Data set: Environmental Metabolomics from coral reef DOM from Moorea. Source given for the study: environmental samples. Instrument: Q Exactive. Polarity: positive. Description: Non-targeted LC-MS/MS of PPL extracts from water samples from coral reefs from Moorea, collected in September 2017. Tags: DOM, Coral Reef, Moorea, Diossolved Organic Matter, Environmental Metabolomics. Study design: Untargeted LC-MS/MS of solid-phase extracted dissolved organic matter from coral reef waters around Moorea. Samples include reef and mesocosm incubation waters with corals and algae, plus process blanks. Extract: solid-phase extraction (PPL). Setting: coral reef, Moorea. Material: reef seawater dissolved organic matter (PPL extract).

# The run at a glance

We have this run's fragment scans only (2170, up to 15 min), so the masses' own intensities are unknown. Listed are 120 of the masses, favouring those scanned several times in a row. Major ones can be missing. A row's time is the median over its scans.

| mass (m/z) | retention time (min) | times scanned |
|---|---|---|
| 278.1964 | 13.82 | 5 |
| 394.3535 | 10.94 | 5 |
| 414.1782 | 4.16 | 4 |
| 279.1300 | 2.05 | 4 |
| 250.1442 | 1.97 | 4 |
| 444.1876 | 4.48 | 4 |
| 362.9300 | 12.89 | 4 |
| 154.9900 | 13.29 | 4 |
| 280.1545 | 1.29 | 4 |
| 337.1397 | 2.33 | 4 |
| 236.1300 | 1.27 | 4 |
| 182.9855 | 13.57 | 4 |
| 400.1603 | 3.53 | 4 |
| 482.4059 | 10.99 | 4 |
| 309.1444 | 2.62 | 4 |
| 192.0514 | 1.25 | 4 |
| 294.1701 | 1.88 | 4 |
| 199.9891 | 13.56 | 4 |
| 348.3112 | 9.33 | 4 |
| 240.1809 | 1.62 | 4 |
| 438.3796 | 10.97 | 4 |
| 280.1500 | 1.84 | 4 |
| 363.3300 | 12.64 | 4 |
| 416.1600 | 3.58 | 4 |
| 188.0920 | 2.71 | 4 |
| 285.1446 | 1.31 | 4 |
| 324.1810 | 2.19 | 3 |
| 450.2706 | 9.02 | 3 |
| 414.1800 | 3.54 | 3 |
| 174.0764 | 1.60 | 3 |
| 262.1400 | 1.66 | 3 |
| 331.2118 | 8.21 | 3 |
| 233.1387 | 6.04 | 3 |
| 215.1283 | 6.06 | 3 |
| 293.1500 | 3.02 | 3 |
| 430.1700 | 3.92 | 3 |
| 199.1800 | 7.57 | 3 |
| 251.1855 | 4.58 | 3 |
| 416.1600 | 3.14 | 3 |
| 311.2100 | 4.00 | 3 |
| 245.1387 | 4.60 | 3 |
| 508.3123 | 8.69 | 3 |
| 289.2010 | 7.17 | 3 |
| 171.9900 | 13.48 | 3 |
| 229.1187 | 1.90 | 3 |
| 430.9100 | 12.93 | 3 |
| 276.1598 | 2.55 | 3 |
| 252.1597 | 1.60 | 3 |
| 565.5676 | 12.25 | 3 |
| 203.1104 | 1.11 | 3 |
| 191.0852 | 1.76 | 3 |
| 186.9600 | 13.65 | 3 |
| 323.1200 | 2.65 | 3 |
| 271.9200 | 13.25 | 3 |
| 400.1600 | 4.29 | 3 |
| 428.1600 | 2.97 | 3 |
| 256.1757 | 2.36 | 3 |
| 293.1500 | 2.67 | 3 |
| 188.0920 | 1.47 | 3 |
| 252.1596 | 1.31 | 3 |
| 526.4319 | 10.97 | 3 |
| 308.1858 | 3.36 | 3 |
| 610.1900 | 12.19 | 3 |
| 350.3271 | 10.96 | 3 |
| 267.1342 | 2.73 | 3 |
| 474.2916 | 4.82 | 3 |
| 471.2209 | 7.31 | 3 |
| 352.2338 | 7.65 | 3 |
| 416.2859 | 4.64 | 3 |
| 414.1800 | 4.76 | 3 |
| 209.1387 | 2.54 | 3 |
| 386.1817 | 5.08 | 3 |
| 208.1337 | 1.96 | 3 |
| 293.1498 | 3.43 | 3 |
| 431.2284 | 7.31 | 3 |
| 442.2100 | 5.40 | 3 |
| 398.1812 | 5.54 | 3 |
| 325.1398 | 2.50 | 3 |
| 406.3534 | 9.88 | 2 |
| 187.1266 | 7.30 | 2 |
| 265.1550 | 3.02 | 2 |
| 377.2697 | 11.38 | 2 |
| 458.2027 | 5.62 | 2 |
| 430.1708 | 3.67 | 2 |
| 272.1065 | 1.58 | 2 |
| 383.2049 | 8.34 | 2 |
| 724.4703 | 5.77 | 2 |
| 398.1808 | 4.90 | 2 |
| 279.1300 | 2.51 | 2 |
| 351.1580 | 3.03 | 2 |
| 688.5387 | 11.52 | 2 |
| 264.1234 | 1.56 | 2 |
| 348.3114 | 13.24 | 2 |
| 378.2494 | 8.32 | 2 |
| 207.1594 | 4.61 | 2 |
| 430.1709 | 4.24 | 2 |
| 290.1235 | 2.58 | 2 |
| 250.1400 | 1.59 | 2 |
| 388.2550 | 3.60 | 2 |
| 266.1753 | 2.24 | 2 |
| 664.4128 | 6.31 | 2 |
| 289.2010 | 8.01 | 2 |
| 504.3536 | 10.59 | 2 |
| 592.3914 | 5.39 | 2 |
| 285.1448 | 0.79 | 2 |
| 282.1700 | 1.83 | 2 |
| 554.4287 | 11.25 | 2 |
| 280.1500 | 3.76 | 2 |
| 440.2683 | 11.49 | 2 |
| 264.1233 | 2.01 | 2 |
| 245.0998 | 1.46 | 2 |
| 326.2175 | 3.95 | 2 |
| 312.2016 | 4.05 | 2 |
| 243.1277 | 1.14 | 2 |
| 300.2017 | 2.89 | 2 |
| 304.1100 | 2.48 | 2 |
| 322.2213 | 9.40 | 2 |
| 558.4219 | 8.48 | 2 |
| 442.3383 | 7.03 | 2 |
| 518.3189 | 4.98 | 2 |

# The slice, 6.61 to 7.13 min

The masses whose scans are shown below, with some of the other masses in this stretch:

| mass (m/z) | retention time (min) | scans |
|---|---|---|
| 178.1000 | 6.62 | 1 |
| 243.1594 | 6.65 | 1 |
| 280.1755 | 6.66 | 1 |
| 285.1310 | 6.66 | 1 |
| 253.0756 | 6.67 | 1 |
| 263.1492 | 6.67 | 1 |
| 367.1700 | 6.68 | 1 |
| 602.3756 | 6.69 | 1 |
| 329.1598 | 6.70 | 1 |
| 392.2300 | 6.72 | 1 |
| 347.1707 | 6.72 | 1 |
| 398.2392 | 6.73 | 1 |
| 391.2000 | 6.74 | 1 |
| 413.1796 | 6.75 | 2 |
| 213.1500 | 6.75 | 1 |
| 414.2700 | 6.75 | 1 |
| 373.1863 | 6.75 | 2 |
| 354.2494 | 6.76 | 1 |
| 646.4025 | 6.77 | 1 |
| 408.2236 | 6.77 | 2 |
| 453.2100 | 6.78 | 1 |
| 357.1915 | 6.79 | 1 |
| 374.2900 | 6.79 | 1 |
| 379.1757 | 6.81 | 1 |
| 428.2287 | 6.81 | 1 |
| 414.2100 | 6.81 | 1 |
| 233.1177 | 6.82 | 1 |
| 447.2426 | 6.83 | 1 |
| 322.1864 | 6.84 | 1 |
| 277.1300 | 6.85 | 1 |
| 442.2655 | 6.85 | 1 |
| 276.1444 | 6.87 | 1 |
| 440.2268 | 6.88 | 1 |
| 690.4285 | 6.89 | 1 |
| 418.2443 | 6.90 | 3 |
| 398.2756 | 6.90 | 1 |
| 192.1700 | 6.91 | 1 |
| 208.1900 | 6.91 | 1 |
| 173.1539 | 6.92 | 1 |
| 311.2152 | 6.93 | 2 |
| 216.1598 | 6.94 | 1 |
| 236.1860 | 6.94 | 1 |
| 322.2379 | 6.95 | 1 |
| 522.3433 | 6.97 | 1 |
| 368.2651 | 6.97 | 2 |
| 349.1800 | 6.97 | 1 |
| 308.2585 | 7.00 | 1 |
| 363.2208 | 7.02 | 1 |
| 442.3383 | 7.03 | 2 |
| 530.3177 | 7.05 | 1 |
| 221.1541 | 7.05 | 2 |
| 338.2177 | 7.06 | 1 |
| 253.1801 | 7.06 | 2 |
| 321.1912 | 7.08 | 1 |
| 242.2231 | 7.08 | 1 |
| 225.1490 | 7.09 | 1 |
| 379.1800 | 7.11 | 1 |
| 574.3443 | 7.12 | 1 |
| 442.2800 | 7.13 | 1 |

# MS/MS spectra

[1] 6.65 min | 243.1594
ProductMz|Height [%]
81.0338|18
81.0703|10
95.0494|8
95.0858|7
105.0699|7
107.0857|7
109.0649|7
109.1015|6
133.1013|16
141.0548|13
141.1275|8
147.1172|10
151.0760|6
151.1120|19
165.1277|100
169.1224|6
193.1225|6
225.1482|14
Likely formula C13H22O4 ([M+H]+, ion C13H23O4+). (p = 0.79).
Assigned peaks:
m/z 81.0338 C5H5O+
m/z 81.0703 C6H9+
m/z 95.0494 C6H7O+
m/z 95.0858 C7H11+
m/z 105.0699 C8H9+
m/z 107.0857 C8H11+
m/z 109.0649 C7H9O+
m/z 109.1015 C8H13+
m/z 133.1013 C10H13+
m/z 141.0548 C7H9O3+
m/z 141.1275 C9H17O+
m/z 147.1172 C11H15+
m/z 151.1120 C10H15O+ loss of C3H8O3
m/z 165.1277 C11H17O+ loss of C2H6O3
m/z 169.1224 C10H17O2+ loss of C3H6O2
m/z 193.1225 C12H17O2+
m/z 225.1482 C13H21O3+ loss of H2O

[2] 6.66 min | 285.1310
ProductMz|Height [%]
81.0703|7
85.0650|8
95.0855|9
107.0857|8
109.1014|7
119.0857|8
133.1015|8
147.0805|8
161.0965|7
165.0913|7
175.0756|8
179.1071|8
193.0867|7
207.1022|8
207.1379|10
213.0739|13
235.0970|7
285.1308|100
Composition C12H22NaO6+; not identified further. This ion alone may not settle the call. (p = 0.95).
Assigned peaks:
m/z 81.0703 C6H9+
m/z 85.0650 C5H9O+
m/z 95.0855 C7H11+
m/z 107.0857 C8H11+
m/z 109.1014 C8H13+
m/z 119.0857 C9H11+
m/z 133.1015 C10H13+
m/z 147.0805 C10H11O+
m/z 161.0965 C11H13O+
m/z 165.0913 C10H13O2+
m/z 175.0756 C11H11O2+
m/z 179.1071 C11H15O2+
m/z 193.0867 C11H13O3+
m/z 207.1022 C12H15O3+
m/z 213.0739 C8H14NaO5+ loss of C4H8O
m/z 285.1308 C12H22NaO6+ precursor

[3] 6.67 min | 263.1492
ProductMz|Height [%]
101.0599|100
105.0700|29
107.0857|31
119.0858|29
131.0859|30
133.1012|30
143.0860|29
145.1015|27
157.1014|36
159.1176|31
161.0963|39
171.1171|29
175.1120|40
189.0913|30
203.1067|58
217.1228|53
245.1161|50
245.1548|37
Composition C12H23O6+; not identified further. This ion alone may not settle the call. (p = 0.96).
Assigned peaks:
m/z 101.0599 C5H9O2+
m/z 105.0700 C8H9+
m/z 107.0857 C8H11+
m/z 119.0858 C9H11+
m/z 131.0859 C10H11+
m/z 133.1012 C10H13+
m/z 143.0860 C11H11+
m/z 145.1015 C11H13+
m/z 161.0963 C11H13O+

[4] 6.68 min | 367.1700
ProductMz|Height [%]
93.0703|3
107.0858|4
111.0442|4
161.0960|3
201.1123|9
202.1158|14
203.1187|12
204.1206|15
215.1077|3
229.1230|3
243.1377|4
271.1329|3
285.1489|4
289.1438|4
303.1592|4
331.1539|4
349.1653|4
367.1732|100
By mass alone: 111.0442 C6H7O2+, 107.0858 C8H11+, 93.0703 C7H9+.

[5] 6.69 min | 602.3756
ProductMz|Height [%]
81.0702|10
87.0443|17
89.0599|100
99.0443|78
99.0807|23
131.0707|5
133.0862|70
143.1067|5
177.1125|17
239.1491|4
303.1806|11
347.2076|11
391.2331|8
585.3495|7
Likely formula C27H52O13 ([M+NH4]+, ion C27H56NO13+). (p = 1.00).
Assigned peaks:
m/z 81.0702 C6H9+
m/z 87.0443 C4H7O2+
m/z 89.0599 C4H9O2+
m/z 99.0443 C5H7O2+
m/z 99.0807 C6H11O+
m/z 131.0707 C6H11O3+
m/z 133.0862 C6H13O3+
m/z 143.1067 C8H15O2+
m/z 177.1125 C8H17O4+
m/z 239.1491 C10H23O6+
m/z 303.1806 C15H27O6+
m/z 585.3495 C27H53O13+ loss of NH3

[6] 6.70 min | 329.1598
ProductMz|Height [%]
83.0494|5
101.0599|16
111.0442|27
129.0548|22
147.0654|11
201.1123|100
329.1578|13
Composition C16H25O7+; not identified further. (p = 0.99).
Assigned peaks:
m/z 83.0494 C5H7O+
m/z 101.0599 C5H9O2+
m/z 111.0442 C6H7O2+
m/z 129.0548 C6H9O3+
m/z 147.0654 C6H11O4+
m/z 201.1123 C10H17O4+
m/z 329.1578 C16H25O7+ precursor
Candidates for C16H26O8 [M+H-H2O]+, with the chance of each:
6-[4-(5-carboxypentanoyloxy)butoxy]-6-oxohexanoic acid, O=C(O)CCCCC(=O)OCCCCOC(=O)CCCCC(=O)O: 22%
6-[3-(5-carboxypentanoyloxy)butoxy]-6-oxohexanoic acid, CC(CCOC(=O)CCCCC(=O)O)OC(=O)CCCCC(=O)O: 12%
CC(COC(=O)CCCCC(=O)O)COC(=O)CCCCC(=O)O: 12%
not listed: 54%

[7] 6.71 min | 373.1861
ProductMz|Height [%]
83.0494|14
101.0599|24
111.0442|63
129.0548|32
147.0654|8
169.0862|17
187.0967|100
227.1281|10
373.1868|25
Composition C18H29O8+; not identified further. (p = 0.96).
Assigned peaks:
m/z 83.0494 C5H7O+
m/z 101.0599 C5H9O2+
m/z 111.0442 C6H7O2+
m/z 129.0548 C6H9O3+
m/z 147.0654 C6H11O4+
m/z 169.0862 C9H13O3+
m/z 187.0967 C9H15O4+
m/z 227.1281 C12H19O4+
m/z 373.1868 C18H29O8+ precursor

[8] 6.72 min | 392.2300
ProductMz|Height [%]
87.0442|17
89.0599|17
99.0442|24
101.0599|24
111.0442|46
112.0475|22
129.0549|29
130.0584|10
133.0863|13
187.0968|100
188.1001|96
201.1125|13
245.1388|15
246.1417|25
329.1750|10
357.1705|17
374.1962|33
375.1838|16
By mass alone: 133.0863 C6H13O3+, 129.0549 C6H9O3+, 111.0442 C6H7O2+, 101.0599 C5H9O2+, 99.0442 C5H7O2+, 89.0599 C4H9O2+, 87.0442 C4H7O2+.

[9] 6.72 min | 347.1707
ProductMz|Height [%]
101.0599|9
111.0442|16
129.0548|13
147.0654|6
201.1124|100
Composition C16H27O8+; not identified further. (p = 1.00).
Assigned peaks:
m/z 101.0599 C5H9O2+
m/z 111.0442 C6H7O2+
m/z 129.0548 C6H9O3+
m/z 147.0654 C6H11O4+
m/z 201.1124 C10H17O4+

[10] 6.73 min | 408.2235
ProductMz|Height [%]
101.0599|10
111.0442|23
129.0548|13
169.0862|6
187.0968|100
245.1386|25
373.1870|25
Likely formula C18H30O9 ([M+NH4]+, ion C18H34NO9+). (p = 0.99).
Assigned peaks:
m/z 101.0599 C5H9O2+
m/z 111.0442 C6H7O2+
m/z 129.0548 C6H9O3+
m/z 169.0862 C9H13O3+
m/z 187.0968 C9H15O4+
m/z 245.1386 C12H21O5+
m/z 373.1870 C18H29O8+ loss of H2O + NH3
Candidates for C18H30O9 [M+NH4]+, with the chance of each:
CC(COC(=O)CCCCC(=O)O)OCC(C)OC(=O)CCCCC(=O)O: 19%
CC(COCC(C)OC(=O)CCCCC(=O)O)OC(=O)CCCCC(=O)O (in silico): 8%
not listed: 73%

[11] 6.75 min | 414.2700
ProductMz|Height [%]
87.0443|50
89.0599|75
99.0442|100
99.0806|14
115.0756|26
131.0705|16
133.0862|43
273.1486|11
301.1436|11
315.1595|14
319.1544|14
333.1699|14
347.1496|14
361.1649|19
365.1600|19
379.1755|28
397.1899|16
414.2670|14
Tentative composition C18H40NO9+. (p = 0.67).
Assigned peaks:
m/z 87.0443 C4H7O2+
m/z 89.0599 C4H9O2+
m/z 99.0442 C5H7O2+
m/z 99.0806 C6H11O+
m/z 115.0756 C6H11O2+
m/z 131.0705 C6H11O3+
m/z 133.0862 C6H13O3+
m/z 414.2670 C18H40NO9+ precursor

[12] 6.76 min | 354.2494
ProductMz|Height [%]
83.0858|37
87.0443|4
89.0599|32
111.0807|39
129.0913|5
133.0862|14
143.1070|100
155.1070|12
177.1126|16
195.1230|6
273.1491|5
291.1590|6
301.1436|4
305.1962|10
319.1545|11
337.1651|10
Likely formula C16H32O7 ([M+NH4]+, ion C16H36NO7+). (p = 0.98).
Assigned peaks:
m/z 83.0858 C6H11+
m/z 87.0443 C4H7O2+
m/z 89.0599 C4H9O2+
m/z 111.0807 C7H11O+
m/z 129.0913 C7H13O2+
m/z 133.0862 C6H13O3+
m/z 143.1070 C8H15O2+
m/z 155.1070 C9H15O2+
m/z 177.1126 C8H17O4+
m/z 195.1230 C8H19O5+
m/z 305.1962 C15H29O6+

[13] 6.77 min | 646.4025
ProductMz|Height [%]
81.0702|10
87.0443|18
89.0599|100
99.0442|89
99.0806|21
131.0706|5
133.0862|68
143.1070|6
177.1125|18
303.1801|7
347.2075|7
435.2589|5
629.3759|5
Likely formula C29H56O14 ([M+NH4]+, ion C29H60NO14+). (p = 0.98).
Assigned peaks:
m/z 81.0702 C6H9+
m/z 87.0443 C4H7O2+
m/z 89.0599 C4H9O2+
m/z 99.0442 C5H7O2+
m/z 99.0806 C6H11O+
m/z 131.0706 C6H11O3+
m/z 133.0862 C6H13O3+
m/z 143.1070 C8H15O2+
m/z 177.1125 C8H17O4+
m/z 303.1801 C15H27O6+
m/z 347.2075 C17H31O7+
m/z 629.3759 C29H57O14+ loss of NH3
Candidates for C29H56O14 [M+NH4]+, with the chance of each:
C#CCOCCOCCOCCOCCOCCOCCOCCOCCOCCOCCOCCOCCOCCO: 21%
not listed: 79%

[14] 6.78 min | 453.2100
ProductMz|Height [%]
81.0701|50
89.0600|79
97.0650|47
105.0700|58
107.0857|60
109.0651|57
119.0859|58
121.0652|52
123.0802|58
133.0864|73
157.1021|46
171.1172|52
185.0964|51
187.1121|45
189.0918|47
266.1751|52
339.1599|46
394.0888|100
Tentative composition C21H34NaO9+. This ion alone may not settle the call. (p = 0.56).
Assigned peaks:
m/z 81.0701 C6H9+
m/z 89.0600 C4H9O2+
m/z 97.0650 C6H9O+
m/z 105.0700 C8H9+
m/z 107.0857 C8H11+
m/z 109.0651 C7H9O+
m/z 119.0859 C9H11+
m/z 121.0652 C8H9O+
m/z 123.0802 C8H11O+
m/z 133.0864 C6H13O3+
m/z 157.1021 C12H13+
m/z 171.1172 C13H15+
m/z 185.0964 C13H13O+
m/z 187.1121 C13H15O+
m/z 189.0918 C12H13O2+

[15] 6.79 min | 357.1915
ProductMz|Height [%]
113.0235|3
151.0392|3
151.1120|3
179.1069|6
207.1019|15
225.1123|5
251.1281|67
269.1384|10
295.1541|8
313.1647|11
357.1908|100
Tentative composition C18H29O7+. This ion alone may not settle the call. (p = 0.83).
Assigned peaks:
m/z 113.0235 C5H5O3+
m/z 151.0392 C8H7O3+
m/z 151.1120 C10H15O+
m/z 179.1069 C11H15O2+
m/z 207.1019 C12H15O3+
m/z 225.1123 C12H17O4+
m/z 251.1281 C14H19O4+
m/z 269.1384 C14H21O5+ loss of C4H8O2
m/z 295.1541 C16H23O5+ loss of C2H6O2
m/z 313.1647 C16H25O6+ loss of C2H4O
m/z 357.1908 C18H29O7+ precursor

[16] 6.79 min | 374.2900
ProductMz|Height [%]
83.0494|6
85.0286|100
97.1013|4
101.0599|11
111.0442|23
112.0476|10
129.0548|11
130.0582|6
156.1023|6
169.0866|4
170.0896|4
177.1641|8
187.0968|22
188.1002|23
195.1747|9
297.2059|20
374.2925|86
Level 3: CAR 13:0;O | C20H39NO5 | [M+H]+.
Assigned peaks:
m/z 83.0494 C5H7O+
m/z 85.0286 C4H5O2+
m/z 97.1013 C7H13+
m/z 101.0599 C5H9O2+
m/z 111.0442 C6H7O2+
m/z 129.0548 C6H9O3+
m/z 156.1023 C8H14NO2+
m/z 169.0866 C9H13O3+
m/z 177.1641 C13H21+
m/z 187.0968 C9H15O4+
m/z 195.1747 C13H23O+
m/z 297.2059 C17H29O4+
m/z 374.2925 C20H40NO5+ precursor

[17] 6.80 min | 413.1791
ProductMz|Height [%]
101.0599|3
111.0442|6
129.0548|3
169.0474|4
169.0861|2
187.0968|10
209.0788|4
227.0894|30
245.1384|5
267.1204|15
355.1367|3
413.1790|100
Elutes with scan 10, and together they fit one molecule, C18H30O9, as [M+NH4]+ there and [M+Na]+ here. That would make the ion C18H30NaO9+.
Assigned peaks:
m/z 101.0599 C5H9O2+
m/z 111.0442 C6H7O2+
m/z 129.0548 C6H9O3+
m/z 169.0474 C6H10NaO4+
m/z 169.0861 C9H13O3+
m/z 187.0968 C9H15O4+
m/z 209.0788 C9H14NaO4+
m/z 227.0894 C9H16NaO5+
m/z 245.1384 C12H21O5+
m/z 267.1204 C12H20NaO5+
m/z 355.1367 C15H24NaO8+ loss of C3H6O
m/z 413.1790 C18H30NaO9+ precursor

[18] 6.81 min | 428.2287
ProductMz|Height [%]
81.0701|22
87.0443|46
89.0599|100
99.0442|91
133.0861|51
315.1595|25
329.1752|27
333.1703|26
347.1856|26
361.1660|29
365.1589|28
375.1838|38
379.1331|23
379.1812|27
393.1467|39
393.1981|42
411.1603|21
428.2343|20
Likely formula C21H30O8 ([M+NH4]+, ion C21H34NO8+). (p = 0.96).
Assigned peaks:
m/z 81.0701 C6H9+
m/z 87.0443 C4H7O2+
m/z 89.0599 C4H9O2+
m/z 99.0442 C5H7O2+
m/z 133.0861 C6H13O3+
m/z 315.1595 C19H23O4+
m/z 329.1752 C20H25O4+
m/z 333.1703 C19H25O5+
m/z 347.1856 C20H27O5+
m/z 361.1660 C20H25O6+
m/z 365.1589 C19H25O7+

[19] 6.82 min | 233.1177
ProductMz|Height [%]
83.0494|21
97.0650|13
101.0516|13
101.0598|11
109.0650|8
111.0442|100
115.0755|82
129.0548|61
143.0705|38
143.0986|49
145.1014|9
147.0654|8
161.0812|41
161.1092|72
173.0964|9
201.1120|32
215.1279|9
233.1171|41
Composition C14H17O3+; not identified further. (p = 0.99).
Assigned peaks:
m/z 83.0494 C5H7O+
m/z 97.0650 C6H9O+
m/z 101.0598 C5H9O2+
m/z 109.0650 C7H9O+
m/z 111.0442 C6H7O2+
m/z 115.0755 C6H11O2+
m/z 129.0548 C6H9O3+
m/z 143.0705 C7H11O3+ loss of C7H6
m/z 173.0964 C12H13O+ loss of C2H4O2
m/z 233.1171 C14H17O3+ precursor
Candidates for C14H16O3 [M+H]+, with the chance of each:
Dihydrokavain, COC1=CC(=O)OC(CCc2ccccc2)C1: 6%
Pichiafuran C, OCc1ccc(COCCc2ccccc2)o1: 3%
fraxinellone, CC1=C2C(=O)OC(c3ccoc3)C2(C)CCC1: 3%
not listed: 88%

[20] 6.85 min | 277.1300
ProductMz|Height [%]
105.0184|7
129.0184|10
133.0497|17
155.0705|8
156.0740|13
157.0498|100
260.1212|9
[M+H]+ of C12H20O7: Triethyl citrate, CCOC(=O)CC(O)(CC(=O)OCC)C(=O)OCC. (p = 0.91).
Assigned peaks:
m/z 105.0184 C3H5O4+
m/z 129.0184 C5H5O4+
m/z 133.0497 C5H9O4+
m/z 155.0705 C8H11O3+
m/z 157.0498 C7H9O4+
Candidates for C12H20O7 [M+H]+, with the chance of each:
Triethyl citrate, CCOC(=O)CC(O)(CC(=O)OCC)C(=O)OCC: 91%
not listed: 9%

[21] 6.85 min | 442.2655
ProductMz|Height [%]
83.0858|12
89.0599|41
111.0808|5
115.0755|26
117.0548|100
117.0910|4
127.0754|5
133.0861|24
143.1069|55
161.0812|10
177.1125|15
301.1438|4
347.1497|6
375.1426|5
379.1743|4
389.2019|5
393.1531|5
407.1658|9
Likely formula C19H36O10 ([M+NH4]+, ion C19H40NO10+). (p = 0.98).
Assigned peaks:
m/z 83.0858 C6H11+
m/z 89.0599 C4H9O2+
m/z 111.0808 C7H11O+
m/z 115.0755 C6H11O2+
m/z 117.0548 C5H9O3+
m/z 117.0910 C6H13O2+
m/z 127.0754 C7H11O2+
m/z 133.0861 C6H13O3+
m/z 143.1069 C8H15O2+
m/z 161.0812 C7H13O4+
m/z 177.1125 C8H17O4+

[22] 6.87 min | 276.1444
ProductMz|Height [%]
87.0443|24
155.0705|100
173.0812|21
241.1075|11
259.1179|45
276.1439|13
Composition C12H22NO6+; not identified further. (p = 1.00).
Assigned peaks:
m/z 87.0443 C4H7O2+
m/z 155.0705 C8H11O3+
m/z 173.0812 C8H13O4+
m/z 241.1075 C12H17O5+ loss of H2O + NH3
m/z 259.1179 C12H19O6+ loss of NH3
m/z 276.1439 C12H22NO6+ precursor

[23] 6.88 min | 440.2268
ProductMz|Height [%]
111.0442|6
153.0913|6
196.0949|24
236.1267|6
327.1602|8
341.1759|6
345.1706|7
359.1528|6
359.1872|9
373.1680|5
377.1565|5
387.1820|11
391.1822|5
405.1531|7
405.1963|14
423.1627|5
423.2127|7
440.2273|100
Composition C20H35NNaO8+; not identified further. This ion alone may not settle the call. (p = 0.95).
Assigned peaks:
m/z 111.0442 C6H7O2+
m/z 153.0913 C9H13O2+
m/z 196.0949 C8H15NNaO3+
m/z 236.1267 C11H19NNaO3+
m/z 345.1706 C20H25O5+
m/z 440.2273 C20H35NNaO8+ precursor

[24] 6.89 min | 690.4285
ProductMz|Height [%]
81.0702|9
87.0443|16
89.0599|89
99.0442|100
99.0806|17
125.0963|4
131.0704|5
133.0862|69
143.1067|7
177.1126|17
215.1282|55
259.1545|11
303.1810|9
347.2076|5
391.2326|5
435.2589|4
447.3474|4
Likely formula C31H60O15 ([M+NH4]+, ion C31H64NO15+). (p = 0.96).
Assigned peaks:
m/z 81.0702 C6H9+
m/z 87.0443 C4H7O2+
m/z 89.0599 C4H9O2+
m/z 99.0442 C5H7O2+
m/z 99.0806 C6H11O+
m/z 125.0963 C8H13O+
m/z 131.0704 C6H11O3+
m/z 133.0862 C6H13O3+
m/z 143.1067 C8H15O2+
m/z 177.1126 C8H17O4+
m/z 215.1282 C11H19O4+
m/z 259.1545 C13H23O5+
m/z 303.1810 C15H27O6+
m/z 347.2076 C17H31O7+
m/z 447.3474 C28H47O4+
Candidates for C31H60O15 [M+NH4]+, with the chance of each:
C#CCOCCOCCOCCOCCOCCOCCOCCOCCOCCOCCOCCOCCOCCOCCO: 19%
C=CC(=O)OCCOCCOCCOCCOCCOCCOCCOCCOCCOCCOCCOCCOCCOCC: 6%
not listed: 75%

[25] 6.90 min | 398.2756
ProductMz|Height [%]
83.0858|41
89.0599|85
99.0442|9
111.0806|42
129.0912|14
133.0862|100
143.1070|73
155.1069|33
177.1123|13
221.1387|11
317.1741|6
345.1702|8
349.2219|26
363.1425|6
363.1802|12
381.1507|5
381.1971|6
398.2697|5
Likely formula C18H36O8 ([M+NH4]+, ion C18H40NO8+). (p = 1.00).
Assigned peaks:
m/z 83.0858 C6H11+
m/z 89.0599 C4H9O2+
m/z 99.0442 C5H7O2+
m/z 111.0806 C7H11O+
m/z 129.0912 C7H13O2+
m/z 133.0862 C6H13O3+
m/z 143.1070 C8H15O2+
m/z 155.1069 C9H15O2+
m/z 177.1123 C8H17O4+
m/z 221.1387 C10H21O5+
m/z 349.2219 C17H33O7+

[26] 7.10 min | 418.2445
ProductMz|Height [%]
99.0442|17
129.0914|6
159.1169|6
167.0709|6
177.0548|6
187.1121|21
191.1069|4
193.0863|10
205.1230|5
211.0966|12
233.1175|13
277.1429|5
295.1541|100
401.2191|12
Tentative composition C20H36NO8+. Much of the strong signal is not assigned to this ion.

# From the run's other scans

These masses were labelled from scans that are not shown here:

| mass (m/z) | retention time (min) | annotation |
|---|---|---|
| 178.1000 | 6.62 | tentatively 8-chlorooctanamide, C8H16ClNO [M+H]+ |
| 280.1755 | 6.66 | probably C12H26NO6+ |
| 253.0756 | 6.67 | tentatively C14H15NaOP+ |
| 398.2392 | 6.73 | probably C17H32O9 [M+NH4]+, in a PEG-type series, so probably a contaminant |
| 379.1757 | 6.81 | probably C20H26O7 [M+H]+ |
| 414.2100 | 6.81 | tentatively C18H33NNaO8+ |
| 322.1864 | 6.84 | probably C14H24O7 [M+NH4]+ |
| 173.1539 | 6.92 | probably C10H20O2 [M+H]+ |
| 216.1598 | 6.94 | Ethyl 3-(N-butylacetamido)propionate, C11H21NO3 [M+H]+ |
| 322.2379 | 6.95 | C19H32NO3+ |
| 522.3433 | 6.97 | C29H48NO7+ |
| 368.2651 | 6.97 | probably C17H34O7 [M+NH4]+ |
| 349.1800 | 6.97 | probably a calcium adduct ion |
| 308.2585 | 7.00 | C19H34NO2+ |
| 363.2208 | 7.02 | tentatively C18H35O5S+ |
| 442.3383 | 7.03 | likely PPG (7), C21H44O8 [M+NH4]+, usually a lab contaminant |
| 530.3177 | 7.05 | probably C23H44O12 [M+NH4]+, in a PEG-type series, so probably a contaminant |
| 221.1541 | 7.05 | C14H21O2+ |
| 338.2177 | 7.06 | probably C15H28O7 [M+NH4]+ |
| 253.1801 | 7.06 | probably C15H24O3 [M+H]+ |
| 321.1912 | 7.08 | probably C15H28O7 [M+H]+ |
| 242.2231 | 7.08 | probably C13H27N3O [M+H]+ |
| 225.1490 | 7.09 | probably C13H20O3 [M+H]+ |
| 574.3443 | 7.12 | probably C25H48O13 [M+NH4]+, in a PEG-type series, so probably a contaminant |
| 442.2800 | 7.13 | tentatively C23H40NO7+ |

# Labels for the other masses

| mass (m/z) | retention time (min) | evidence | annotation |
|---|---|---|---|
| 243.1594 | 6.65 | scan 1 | probably C13H22O4 [M+H]+ |
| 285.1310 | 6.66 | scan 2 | probably C12H22NaO6+ |
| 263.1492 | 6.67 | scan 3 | probably C12H23O6+ |
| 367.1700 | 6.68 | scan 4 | unlabelled |
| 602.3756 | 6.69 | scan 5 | probably C27H52O13 [M+NH4]+ |
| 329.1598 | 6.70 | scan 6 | C16H25O7+ |
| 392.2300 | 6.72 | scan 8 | unlabelled |
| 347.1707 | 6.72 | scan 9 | C16H27O8+ |
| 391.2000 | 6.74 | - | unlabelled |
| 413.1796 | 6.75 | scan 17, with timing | probably [M+Na]+ of the molecule that gives 408.2236 (C18H30O9) |
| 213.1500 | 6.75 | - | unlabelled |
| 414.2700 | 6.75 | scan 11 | tentatively C18H40NO9+ |
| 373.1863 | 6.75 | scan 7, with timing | probably [M+H-H2O]+ of the molecule that gives 408.2236 (C18H30O9) |
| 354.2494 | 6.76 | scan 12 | probably C16H32O7 [M+NH4]+ |
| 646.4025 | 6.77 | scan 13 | probably C29H56O14 [M+NH4]+ |
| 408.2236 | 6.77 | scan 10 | probably C18H30O9 [M+NH4]+ |
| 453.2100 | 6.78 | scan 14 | tentatively C21H34NaO9+ |
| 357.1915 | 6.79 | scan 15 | tentatively C18H29O7+ |
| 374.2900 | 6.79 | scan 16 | CAR 13:0;O, C20H39NO5 [M+H]+ |
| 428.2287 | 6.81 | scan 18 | probably C21H30O8 [M+NH4]+ |
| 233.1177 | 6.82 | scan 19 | C14H17O3+ |
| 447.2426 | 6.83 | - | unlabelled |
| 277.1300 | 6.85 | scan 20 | Triethyl citrate, C12H20O7 [M+H]+, usually a lab contaminant |
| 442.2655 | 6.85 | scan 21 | probably C19H36O10 [M+NH4]+, in a PEG-type series, so probably a contaminant |
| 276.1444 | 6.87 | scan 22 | C12H22NO6+ |
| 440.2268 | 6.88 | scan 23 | probably C20H35NNaO8+ |
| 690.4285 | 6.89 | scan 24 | probably C31H60O15 [M+NH4]+ |
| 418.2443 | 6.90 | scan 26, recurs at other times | tentatively C20H36NO8+ (the spectrum may be mixed) (perhaps background, or a peak's tail) |
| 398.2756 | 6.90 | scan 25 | probably C18H36O8 [M+NH4]+ |
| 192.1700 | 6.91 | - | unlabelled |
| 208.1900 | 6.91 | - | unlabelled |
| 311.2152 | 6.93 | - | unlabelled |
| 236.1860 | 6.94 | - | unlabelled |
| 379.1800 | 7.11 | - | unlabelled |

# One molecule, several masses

- At 6.77 min, 3 masses probably come from one molecule, C18H30O9: 408.2236 [M+NH4]+, 413.1796 [M+Na]+ and 373.1863 [M+H-H2O]+.